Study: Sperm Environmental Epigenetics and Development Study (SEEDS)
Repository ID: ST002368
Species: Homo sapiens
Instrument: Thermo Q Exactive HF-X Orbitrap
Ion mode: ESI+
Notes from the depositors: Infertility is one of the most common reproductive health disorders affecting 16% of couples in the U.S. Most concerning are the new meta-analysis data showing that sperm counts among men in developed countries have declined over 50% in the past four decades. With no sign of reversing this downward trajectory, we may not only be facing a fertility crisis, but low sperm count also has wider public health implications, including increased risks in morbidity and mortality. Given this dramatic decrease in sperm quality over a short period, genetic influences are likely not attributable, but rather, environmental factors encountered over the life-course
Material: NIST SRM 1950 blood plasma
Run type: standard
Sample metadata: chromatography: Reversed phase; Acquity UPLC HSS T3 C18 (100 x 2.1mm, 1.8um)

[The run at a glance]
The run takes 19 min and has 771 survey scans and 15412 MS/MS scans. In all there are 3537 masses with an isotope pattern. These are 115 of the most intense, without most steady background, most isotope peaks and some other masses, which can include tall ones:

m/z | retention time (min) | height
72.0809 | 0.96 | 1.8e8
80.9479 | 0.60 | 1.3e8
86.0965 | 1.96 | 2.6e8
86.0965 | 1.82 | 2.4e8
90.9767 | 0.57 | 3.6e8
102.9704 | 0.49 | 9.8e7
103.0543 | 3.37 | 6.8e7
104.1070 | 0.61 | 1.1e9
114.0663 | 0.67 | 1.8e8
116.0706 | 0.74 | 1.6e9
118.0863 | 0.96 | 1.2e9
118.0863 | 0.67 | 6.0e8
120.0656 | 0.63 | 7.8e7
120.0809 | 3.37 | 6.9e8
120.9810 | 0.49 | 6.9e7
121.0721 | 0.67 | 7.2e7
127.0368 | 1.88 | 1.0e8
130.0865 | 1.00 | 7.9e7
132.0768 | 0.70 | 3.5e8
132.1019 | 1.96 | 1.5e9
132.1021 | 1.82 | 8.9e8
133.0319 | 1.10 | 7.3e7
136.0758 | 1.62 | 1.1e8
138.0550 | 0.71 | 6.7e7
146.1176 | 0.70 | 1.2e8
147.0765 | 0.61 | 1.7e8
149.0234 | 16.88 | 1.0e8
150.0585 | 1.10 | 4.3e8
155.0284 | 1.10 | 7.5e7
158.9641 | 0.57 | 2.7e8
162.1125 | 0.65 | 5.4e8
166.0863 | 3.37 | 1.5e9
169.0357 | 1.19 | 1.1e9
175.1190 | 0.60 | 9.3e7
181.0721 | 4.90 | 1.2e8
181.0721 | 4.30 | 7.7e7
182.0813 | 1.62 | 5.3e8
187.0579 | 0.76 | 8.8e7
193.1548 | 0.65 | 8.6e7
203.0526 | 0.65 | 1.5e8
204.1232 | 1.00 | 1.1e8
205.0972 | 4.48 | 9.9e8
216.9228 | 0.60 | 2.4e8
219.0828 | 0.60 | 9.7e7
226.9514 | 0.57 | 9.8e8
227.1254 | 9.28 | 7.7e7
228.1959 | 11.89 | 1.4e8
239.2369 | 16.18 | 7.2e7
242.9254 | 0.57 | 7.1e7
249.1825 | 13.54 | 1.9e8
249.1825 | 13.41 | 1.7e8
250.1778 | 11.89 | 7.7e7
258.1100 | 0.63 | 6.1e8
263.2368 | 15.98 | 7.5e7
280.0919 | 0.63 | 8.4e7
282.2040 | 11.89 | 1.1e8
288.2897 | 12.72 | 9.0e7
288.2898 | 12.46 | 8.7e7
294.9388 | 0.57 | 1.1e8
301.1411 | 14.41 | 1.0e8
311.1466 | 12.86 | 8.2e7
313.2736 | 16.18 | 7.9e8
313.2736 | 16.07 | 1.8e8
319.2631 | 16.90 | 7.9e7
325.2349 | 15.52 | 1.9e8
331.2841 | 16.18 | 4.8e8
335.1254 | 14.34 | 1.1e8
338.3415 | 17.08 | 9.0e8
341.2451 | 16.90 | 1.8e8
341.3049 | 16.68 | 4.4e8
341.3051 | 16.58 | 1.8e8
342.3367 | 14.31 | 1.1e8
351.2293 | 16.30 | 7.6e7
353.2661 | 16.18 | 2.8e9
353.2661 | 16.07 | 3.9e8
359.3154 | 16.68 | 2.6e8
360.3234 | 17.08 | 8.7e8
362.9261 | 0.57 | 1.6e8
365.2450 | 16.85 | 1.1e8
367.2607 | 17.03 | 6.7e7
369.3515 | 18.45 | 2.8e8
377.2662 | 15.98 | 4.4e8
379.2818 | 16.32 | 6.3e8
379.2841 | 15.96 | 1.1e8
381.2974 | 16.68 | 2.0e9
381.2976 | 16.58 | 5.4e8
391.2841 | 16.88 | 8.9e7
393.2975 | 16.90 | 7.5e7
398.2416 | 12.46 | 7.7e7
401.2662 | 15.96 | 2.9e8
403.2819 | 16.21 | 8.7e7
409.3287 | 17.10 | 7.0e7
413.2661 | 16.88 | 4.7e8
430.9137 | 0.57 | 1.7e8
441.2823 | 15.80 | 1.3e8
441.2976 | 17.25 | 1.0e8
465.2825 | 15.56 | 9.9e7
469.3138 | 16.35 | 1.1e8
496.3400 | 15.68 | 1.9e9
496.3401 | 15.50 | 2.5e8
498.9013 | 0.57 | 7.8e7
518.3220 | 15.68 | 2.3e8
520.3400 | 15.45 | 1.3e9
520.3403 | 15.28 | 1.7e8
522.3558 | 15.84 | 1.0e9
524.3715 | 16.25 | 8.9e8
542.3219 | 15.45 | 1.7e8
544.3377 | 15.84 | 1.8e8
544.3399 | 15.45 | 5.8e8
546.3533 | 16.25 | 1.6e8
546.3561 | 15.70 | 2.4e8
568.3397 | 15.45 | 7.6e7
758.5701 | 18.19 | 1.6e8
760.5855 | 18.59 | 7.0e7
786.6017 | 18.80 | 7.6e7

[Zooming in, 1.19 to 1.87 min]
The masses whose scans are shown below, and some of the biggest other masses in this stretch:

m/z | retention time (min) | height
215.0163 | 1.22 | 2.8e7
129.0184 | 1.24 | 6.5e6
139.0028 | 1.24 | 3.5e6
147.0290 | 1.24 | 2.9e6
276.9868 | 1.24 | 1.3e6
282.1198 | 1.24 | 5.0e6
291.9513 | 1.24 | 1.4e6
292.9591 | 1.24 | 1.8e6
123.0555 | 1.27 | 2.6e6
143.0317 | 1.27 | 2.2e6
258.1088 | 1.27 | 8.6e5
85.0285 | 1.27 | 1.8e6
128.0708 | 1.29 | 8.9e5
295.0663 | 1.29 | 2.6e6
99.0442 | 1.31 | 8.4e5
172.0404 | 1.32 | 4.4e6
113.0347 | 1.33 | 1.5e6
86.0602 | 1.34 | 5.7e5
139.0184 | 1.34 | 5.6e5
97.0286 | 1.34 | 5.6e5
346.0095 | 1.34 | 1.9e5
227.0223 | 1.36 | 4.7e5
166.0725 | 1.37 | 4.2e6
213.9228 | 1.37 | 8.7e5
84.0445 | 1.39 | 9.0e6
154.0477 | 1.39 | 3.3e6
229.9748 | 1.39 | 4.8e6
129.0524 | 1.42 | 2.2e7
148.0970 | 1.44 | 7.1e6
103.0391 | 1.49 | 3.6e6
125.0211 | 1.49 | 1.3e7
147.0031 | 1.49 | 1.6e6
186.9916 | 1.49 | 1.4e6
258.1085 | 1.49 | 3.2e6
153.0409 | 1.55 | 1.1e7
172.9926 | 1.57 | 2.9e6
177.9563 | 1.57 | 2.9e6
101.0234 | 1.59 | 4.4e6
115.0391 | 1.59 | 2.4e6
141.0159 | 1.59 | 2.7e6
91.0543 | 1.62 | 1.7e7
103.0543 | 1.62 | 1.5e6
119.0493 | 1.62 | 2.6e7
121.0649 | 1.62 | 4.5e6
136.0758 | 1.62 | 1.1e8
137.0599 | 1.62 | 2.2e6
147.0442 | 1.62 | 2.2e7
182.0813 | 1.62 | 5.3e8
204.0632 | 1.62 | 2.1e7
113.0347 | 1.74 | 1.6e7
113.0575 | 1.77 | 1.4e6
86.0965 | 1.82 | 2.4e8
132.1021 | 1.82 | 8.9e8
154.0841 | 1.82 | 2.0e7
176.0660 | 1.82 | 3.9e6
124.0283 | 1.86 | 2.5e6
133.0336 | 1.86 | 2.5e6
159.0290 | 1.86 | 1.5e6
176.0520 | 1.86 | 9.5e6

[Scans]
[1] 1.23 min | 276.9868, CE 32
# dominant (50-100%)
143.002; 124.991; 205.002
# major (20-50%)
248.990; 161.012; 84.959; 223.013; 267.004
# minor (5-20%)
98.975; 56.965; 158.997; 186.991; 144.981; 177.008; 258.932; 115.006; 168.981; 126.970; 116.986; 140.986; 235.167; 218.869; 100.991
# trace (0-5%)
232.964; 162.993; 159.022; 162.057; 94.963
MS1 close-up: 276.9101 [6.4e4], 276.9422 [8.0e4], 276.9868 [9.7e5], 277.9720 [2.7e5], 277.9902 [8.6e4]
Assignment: Probably not a sample metabolite as such: calcium adduct ion, CaC7H9O9+. This scan alone may not settle the call.

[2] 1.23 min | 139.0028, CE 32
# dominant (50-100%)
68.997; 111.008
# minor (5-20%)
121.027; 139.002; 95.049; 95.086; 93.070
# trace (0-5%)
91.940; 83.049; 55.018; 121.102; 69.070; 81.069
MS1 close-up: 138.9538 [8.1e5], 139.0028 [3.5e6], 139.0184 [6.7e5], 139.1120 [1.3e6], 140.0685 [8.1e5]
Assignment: The ion is C6H3O4+. This scan alone may not settle the call. The spectrum may be mixed.
Fragment ions:
139.002 C6H3O4+ (precursor)
111.008 C5H3O3+
68.997 C3HO2+
Ranked candidates for C6H2O4 [M+H]+:
hexa-1,5-diene-1,3,4,6-tetrone, O=C=CC(=O)C(=O)C=C=O (11%)
none of these (89%)

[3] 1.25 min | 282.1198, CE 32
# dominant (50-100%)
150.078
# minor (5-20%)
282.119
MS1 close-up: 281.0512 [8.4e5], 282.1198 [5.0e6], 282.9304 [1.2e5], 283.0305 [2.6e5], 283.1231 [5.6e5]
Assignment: The ion is C11H16N5O4+. Class: Purine nucleosides. This scan alone may not settle the call.
Fragment ions:
282.119 C11H16N5O4+ (precursor)
150.078 C6H8N5+

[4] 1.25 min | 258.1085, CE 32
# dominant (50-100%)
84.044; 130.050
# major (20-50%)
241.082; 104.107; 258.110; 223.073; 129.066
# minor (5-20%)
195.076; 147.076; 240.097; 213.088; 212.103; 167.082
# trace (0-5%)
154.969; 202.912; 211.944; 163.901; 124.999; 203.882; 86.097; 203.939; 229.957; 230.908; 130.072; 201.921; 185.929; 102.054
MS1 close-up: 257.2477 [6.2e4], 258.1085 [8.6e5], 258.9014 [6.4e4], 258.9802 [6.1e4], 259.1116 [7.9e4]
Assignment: The ion is C10H16N3O5+. This ion alone may not settle the call.
Fragment ions:
258.110 C10H16N3O5+ (precursor)
241.082 C10H13N2O5+
213.088 C9H13N2O4+
212.103 C9H14N3O3+
195.076 C9H11N2O3+
167.082 C8H11N2O2+
147.076 C5H11N2O3+
130.050 C5H8NO3+
129.066 C5H9N2O2+
84.044 C4H6NO+

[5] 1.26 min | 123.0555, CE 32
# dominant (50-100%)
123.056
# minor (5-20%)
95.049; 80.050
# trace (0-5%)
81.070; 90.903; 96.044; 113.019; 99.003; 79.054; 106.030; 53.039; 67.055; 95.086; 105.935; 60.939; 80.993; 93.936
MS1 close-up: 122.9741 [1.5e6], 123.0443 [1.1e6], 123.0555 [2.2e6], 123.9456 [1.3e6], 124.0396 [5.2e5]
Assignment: The ion is C6H7N2O+. The spectrum may be mixed.

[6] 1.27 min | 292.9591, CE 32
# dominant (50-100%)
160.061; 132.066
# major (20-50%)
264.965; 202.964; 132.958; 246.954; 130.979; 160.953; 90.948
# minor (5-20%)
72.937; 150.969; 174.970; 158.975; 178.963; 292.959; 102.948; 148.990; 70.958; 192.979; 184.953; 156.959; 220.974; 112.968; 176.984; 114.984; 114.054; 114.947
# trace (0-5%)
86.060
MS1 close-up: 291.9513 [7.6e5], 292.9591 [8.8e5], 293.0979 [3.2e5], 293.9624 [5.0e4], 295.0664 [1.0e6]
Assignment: Likely inorganic or metal-containing ion.

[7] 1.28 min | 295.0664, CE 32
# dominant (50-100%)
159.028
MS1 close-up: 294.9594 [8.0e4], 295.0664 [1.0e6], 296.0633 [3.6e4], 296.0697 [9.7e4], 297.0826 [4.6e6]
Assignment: Tentative composition C10H8N8NaO2+. This scan alone may not settle the call.
Fragment ions:
159.028 C5H4N4NaO+

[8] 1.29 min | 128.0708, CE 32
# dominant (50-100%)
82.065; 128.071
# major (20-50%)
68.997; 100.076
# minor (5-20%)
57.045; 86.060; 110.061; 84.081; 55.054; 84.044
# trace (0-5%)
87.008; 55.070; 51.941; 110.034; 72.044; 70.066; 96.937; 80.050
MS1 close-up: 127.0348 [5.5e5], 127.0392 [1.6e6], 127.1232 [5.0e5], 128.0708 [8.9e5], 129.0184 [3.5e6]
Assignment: The ion is C6H10NO2+.
Fragment ions:
128.071 C6H10NO2+ (precursor)
100.076 C5H10NO+
86.060 C4H8NO+
84.081 C5H10N+
84.044 C4H6NO+
82.065 C5H8N+
68.997 C3HO2+
55.054 C4H7+

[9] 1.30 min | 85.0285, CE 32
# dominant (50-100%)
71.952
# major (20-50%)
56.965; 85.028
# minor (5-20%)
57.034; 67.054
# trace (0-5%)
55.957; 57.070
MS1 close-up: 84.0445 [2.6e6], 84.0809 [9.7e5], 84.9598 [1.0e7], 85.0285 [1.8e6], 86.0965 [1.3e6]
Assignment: Tentative composition C4H5O2+. This scan alone may not settle the call. The spectrum may be mixed.

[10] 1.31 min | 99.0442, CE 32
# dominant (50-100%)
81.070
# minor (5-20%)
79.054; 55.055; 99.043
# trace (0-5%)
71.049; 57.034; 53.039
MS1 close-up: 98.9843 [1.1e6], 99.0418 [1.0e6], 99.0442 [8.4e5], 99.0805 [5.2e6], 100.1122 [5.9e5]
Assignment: C5H7O2+; most likely C5H6O2 as [M+H]+. No structure assigned. Some main peaks are unassigned, so the spectrum may be mixed. The spectrum may be mixed.

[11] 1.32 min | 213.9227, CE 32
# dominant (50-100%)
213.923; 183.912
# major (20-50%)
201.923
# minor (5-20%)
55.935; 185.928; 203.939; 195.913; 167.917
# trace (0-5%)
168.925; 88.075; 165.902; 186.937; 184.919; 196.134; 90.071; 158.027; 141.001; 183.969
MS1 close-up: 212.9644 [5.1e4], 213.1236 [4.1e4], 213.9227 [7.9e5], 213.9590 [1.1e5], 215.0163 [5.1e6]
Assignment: Likely inorganic or metal-containing ion.

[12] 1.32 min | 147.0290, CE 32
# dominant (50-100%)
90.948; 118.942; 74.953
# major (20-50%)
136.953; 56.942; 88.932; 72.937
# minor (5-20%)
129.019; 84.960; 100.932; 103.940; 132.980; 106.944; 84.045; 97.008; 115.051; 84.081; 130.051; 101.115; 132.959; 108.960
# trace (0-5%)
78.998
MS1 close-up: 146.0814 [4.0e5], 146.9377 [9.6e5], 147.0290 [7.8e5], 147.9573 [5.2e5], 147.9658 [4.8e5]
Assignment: The ion is C5H7O5+. Some main peaks are unassigned, so the spectrum may be mixed. The spectrum may be mixed.

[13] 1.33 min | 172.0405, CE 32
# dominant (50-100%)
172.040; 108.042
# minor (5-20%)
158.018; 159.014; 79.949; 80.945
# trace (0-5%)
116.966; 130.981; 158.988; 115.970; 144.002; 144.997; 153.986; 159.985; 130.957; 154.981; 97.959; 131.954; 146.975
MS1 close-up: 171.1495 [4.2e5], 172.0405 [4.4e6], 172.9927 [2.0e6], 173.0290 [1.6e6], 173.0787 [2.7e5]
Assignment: Tentatively Methionine, CSCCC(N)C(=O)O (C5H11NO2S, [M+Na]+). This ion alone may not settle the call.
Fragment ions:
172.040 C5H11NNaO2S+ (precursor)
108.042 C4H7NNaO+

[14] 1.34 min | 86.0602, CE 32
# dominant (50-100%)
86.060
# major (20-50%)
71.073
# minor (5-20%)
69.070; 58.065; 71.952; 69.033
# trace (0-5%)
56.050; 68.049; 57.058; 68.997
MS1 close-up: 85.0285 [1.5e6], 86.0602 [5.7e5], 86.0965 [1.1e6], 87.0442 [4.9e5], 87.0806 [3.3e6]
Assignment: C4H8NO+; most likely C4H7NO as [M+H]+. No structure assigned. The spectrum may be mixed.

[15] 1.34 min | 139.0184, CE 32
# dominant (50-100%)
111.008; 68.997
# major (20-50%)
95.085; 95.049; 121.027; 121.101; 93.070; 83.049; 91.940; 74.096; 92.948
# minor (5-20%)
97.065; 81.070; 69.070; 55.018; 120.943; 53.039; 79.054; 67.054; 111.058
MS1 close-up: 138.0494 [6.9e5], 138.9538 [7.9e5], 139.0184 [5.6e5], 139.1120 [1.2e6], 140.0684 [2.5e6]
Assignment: Unknown. The spectrum may be mixed.

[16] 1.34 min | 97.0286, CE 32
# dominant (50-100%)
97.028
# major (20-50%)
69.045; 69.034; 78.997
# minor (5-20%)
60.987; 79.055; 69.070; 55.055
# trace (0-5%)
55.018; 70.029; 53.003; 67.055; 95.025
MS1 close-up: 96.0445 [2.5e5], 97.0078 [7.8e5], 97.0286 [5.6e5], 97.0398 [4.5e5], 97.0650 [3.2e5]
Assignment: Tentative composition C5H5O2+. This scan alone may not settle the call. The spectrum may be mixed.

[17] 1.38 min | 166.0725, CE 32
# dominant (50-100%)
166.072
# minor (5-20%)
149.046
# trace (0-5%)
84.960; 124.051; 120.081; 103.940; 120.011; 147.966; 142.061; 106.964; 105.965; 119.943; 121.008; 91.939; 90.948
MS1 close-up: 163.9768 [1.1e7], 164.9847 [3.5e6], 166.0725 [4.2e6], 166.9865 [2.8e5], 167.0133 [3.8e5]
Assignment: C6H8N5O+; most likely C6H7N5O as [M+H]+. No structure assigned.

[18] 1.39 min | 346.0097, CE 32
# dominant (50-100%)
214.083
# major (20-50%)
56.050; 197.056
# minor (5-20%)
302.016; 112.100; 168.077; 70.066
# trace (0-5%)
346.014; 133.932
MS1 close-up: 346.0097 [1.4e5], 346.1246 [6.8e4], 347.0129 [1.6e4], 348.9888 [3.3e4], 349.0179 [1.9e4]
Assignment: Probably not a sample metabolite as such: iron adduct ion, FeC10H14N2O8+. This scan alone may not settle the call.

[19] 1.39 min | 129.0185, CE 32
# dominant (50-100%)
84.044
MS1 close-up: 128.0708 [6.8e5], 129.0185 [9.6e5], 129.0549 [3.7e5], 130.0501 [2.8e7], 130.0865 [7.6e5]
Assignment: Tentative composition C5H5O4+. This ion alone may not settle the call. Some main peaks are unassigned, so the spectrum may be mixed. The spectrum may be mixed.

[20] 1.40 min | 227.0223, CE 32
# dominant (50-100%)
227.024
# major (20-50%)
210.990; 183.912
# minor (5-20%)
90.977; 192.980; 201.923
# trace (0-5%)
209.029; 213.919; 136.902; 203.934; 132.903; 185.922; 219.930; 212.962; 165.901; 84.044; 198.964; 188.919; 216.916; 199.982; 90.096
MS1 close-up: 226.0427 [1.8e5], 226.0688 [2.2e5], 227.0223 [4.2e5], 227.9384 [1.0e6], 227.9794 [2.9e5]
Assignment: Likely inorganic or metal-containing ion.

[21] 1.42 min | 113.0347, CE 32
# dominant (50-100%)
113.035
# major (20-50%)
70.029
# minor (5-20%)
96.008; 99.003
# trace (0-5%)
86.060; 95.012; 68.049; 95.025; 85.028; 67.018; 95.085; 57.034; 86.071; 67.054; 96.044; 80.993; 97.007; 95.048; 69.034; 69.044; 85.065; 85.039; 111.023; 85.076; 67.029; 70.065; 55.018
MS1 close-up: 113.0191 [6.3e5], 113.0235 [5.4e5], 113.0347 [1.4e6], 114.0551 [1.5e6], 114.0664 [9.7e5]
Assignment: Tentatively Uracil, O=c1cc[nH]c(=O)[nH]1 (C4H4N2O2, [M+H]+). The spectrum may be mixed.
Fragment ions:
113.035 C4H5N2O2+ (precursor)
96.008 C4H2NO2+
95.025 C4H3N2O+
85.039 C3H5N2O+
70.029 C3H4NO+
69.044 C3H5N2+
67.029 C3H3N2+
57.034 C3H5O+
Ranked candidates for C4H4N2O2 [M+H]+:
Uracil, O=c1cc[nH]c(=O)[nH]1 (67%)
none of these (33%)

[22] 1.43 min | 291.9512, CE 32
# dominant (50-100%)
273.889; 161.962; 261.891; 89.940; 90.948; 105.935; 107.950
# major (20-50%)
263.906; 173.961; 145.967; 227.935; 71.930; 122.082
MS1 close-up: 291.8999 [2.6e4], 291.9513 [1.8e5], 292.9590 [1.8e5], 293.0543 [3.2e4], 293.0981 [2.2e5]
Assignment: Likely inorganic or metal-containing ion.

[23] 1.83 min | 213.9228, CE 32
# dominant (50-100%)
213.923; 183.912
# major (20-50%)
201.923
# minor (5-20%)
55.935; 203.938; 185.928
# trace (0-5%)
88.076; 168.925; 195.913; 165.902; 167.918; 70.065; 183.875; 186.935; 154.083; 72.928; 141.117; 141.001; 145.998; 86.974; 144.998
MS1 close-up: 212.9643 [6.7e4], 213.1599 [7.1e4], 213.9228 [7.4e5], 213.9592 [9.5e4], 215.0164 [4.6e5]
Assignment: Likely inorganic or metal-containing ion.

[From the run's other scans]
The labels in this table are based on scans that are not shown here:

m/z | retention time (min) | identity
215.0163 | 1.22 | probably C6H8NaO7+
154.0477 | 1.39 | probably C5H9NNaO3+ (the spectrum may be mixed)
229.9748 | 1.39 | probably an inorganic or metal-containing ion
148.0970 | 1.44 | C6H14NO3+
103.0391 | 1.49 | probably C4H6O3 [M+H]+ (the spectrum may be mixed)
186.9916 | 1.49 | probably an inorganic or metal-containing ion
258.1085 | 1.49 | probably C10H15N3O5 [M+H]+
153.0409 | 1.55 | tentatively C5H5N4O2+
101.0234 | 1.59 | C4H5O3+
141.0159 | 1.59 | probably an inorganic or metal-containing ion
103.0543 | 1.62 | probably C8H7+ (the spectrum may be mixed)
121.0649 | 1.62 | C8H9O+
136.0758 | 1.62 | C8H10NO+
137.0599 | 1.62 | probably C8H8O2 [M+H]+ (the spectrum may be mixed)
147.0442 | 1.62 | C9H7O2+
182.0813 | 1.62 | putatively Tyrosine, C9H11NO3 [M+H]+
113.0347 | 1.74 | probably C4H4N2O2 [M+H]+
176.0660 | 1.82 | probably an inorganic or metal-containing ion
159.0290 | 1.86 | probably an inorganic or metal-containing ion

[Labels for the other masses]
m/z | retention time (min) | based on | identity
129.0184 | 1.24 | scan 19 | tentatively C5H5O4+ (the spectrum may be mixed)
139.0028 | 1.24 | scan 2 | probably C6H3O4+ (the spectrum may be mixed)
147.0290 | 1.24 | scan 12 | probably C5H7O5+ (the spectrum may be mixed)
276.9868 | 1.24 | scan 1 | probably a calcium adduct ion
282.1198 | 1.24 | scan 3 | probably C11H16N5O4+
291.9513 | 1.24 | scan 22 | probably an inorganic or metal-containing ion
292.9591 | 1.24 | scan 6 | probably an inorganic or metal-containing ion
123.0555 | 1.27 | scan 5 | probably C6H7N2O+ (the spectrum may be mixed)
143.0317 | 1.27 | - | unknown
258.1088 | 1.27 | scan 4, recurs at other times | probably C10H16N3O5+ (perhaps background, or a peak's tail)
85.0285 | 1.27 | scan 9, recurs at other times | tentatively C4H5O2+ (the spectrum may be mixed) (perhaps background, or a peak's tail)
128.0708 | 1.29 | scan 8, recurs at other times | C6H10NO2+ (perhaps background, or a peak's tail)
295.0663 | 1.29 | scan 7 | tentatively C10H8N8NaO2+
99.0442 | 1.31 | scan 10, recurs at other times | probably C5H6O2 [M+H]+ (the spectrum may be mixed) (perhaps background, or a peak's tail)
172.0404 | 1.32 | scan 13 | tentatively Methionine, C5H11NO2S [M+Na]+
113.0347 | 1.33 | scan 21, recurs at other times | tentatively Uracil, C4H4N2O2 [M+H]+ (the spectrum may be mixed) (perhaps background, or a peak's tail)
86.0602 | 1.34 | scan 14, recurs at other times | probably C4H7NO [M+H]+ (the spectrum may be mixed) (perhaps background, or a peak's tail)
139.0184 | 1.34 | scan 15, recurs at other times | unknown (perhaps background, or a peak's tail)
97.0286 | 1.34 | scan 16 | tentatively C5H5O2+ (the spectrum may be mixed)
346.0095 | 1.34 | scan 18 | probably an iron adduct ion
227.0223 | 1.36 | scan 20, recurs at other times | probably an inorganic or metal-containing ion (perhaps background, or a peak's tail)
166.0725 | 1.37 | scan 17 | probably C6H7N5O [M+H]+
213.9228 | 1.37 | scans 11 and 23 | probably an inorganic or metal-containing ion
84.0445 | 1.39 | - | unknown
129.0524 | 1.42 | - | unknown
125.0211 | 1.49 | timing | probably [M+Na]+ of the molecule that gives 103.0391 (C4H6O3)
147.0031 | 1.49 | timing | probably [M+2Na-H]+ of the molecule that gives 103.0391 (C4H6O3)
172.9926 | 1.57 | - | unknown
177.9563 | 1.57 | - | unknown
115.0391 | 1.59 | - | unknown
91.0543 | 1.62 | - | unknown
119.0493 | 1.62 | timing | probably [M+H-H2O]+ of the molecule that gives 137.0599 (C8H8O2)
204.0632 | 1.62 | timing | probably [M+Na]+ of the molecule that gives 182.0813 (putatively Tyrosine)
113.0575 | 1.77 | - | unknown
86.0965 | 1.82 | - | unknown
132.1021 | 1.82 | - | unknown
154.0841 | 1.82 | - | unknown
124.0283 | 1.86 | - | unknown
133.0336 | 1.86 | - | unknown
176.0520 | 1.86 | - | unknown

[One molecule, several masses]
- At 1.49 min, 3 masses probably come from one molecule, C4H6O3: 103.0391 [M+H]+, 125.0211 [M+Na]+ and 147.0031 [M+2Na-H]+.
- At 1.62 min, 2 masses probably come from one molecule, putatively Tyrosine (C9H11NO3): 182.0813 [M+H]+ and 204.0632 [M+Na]+.
- At 1.62 min, 2 masses probably come from one molecule, C8H8O2: 137.0599 [M+H]+ and 119.0493 [M+H-H2O]+.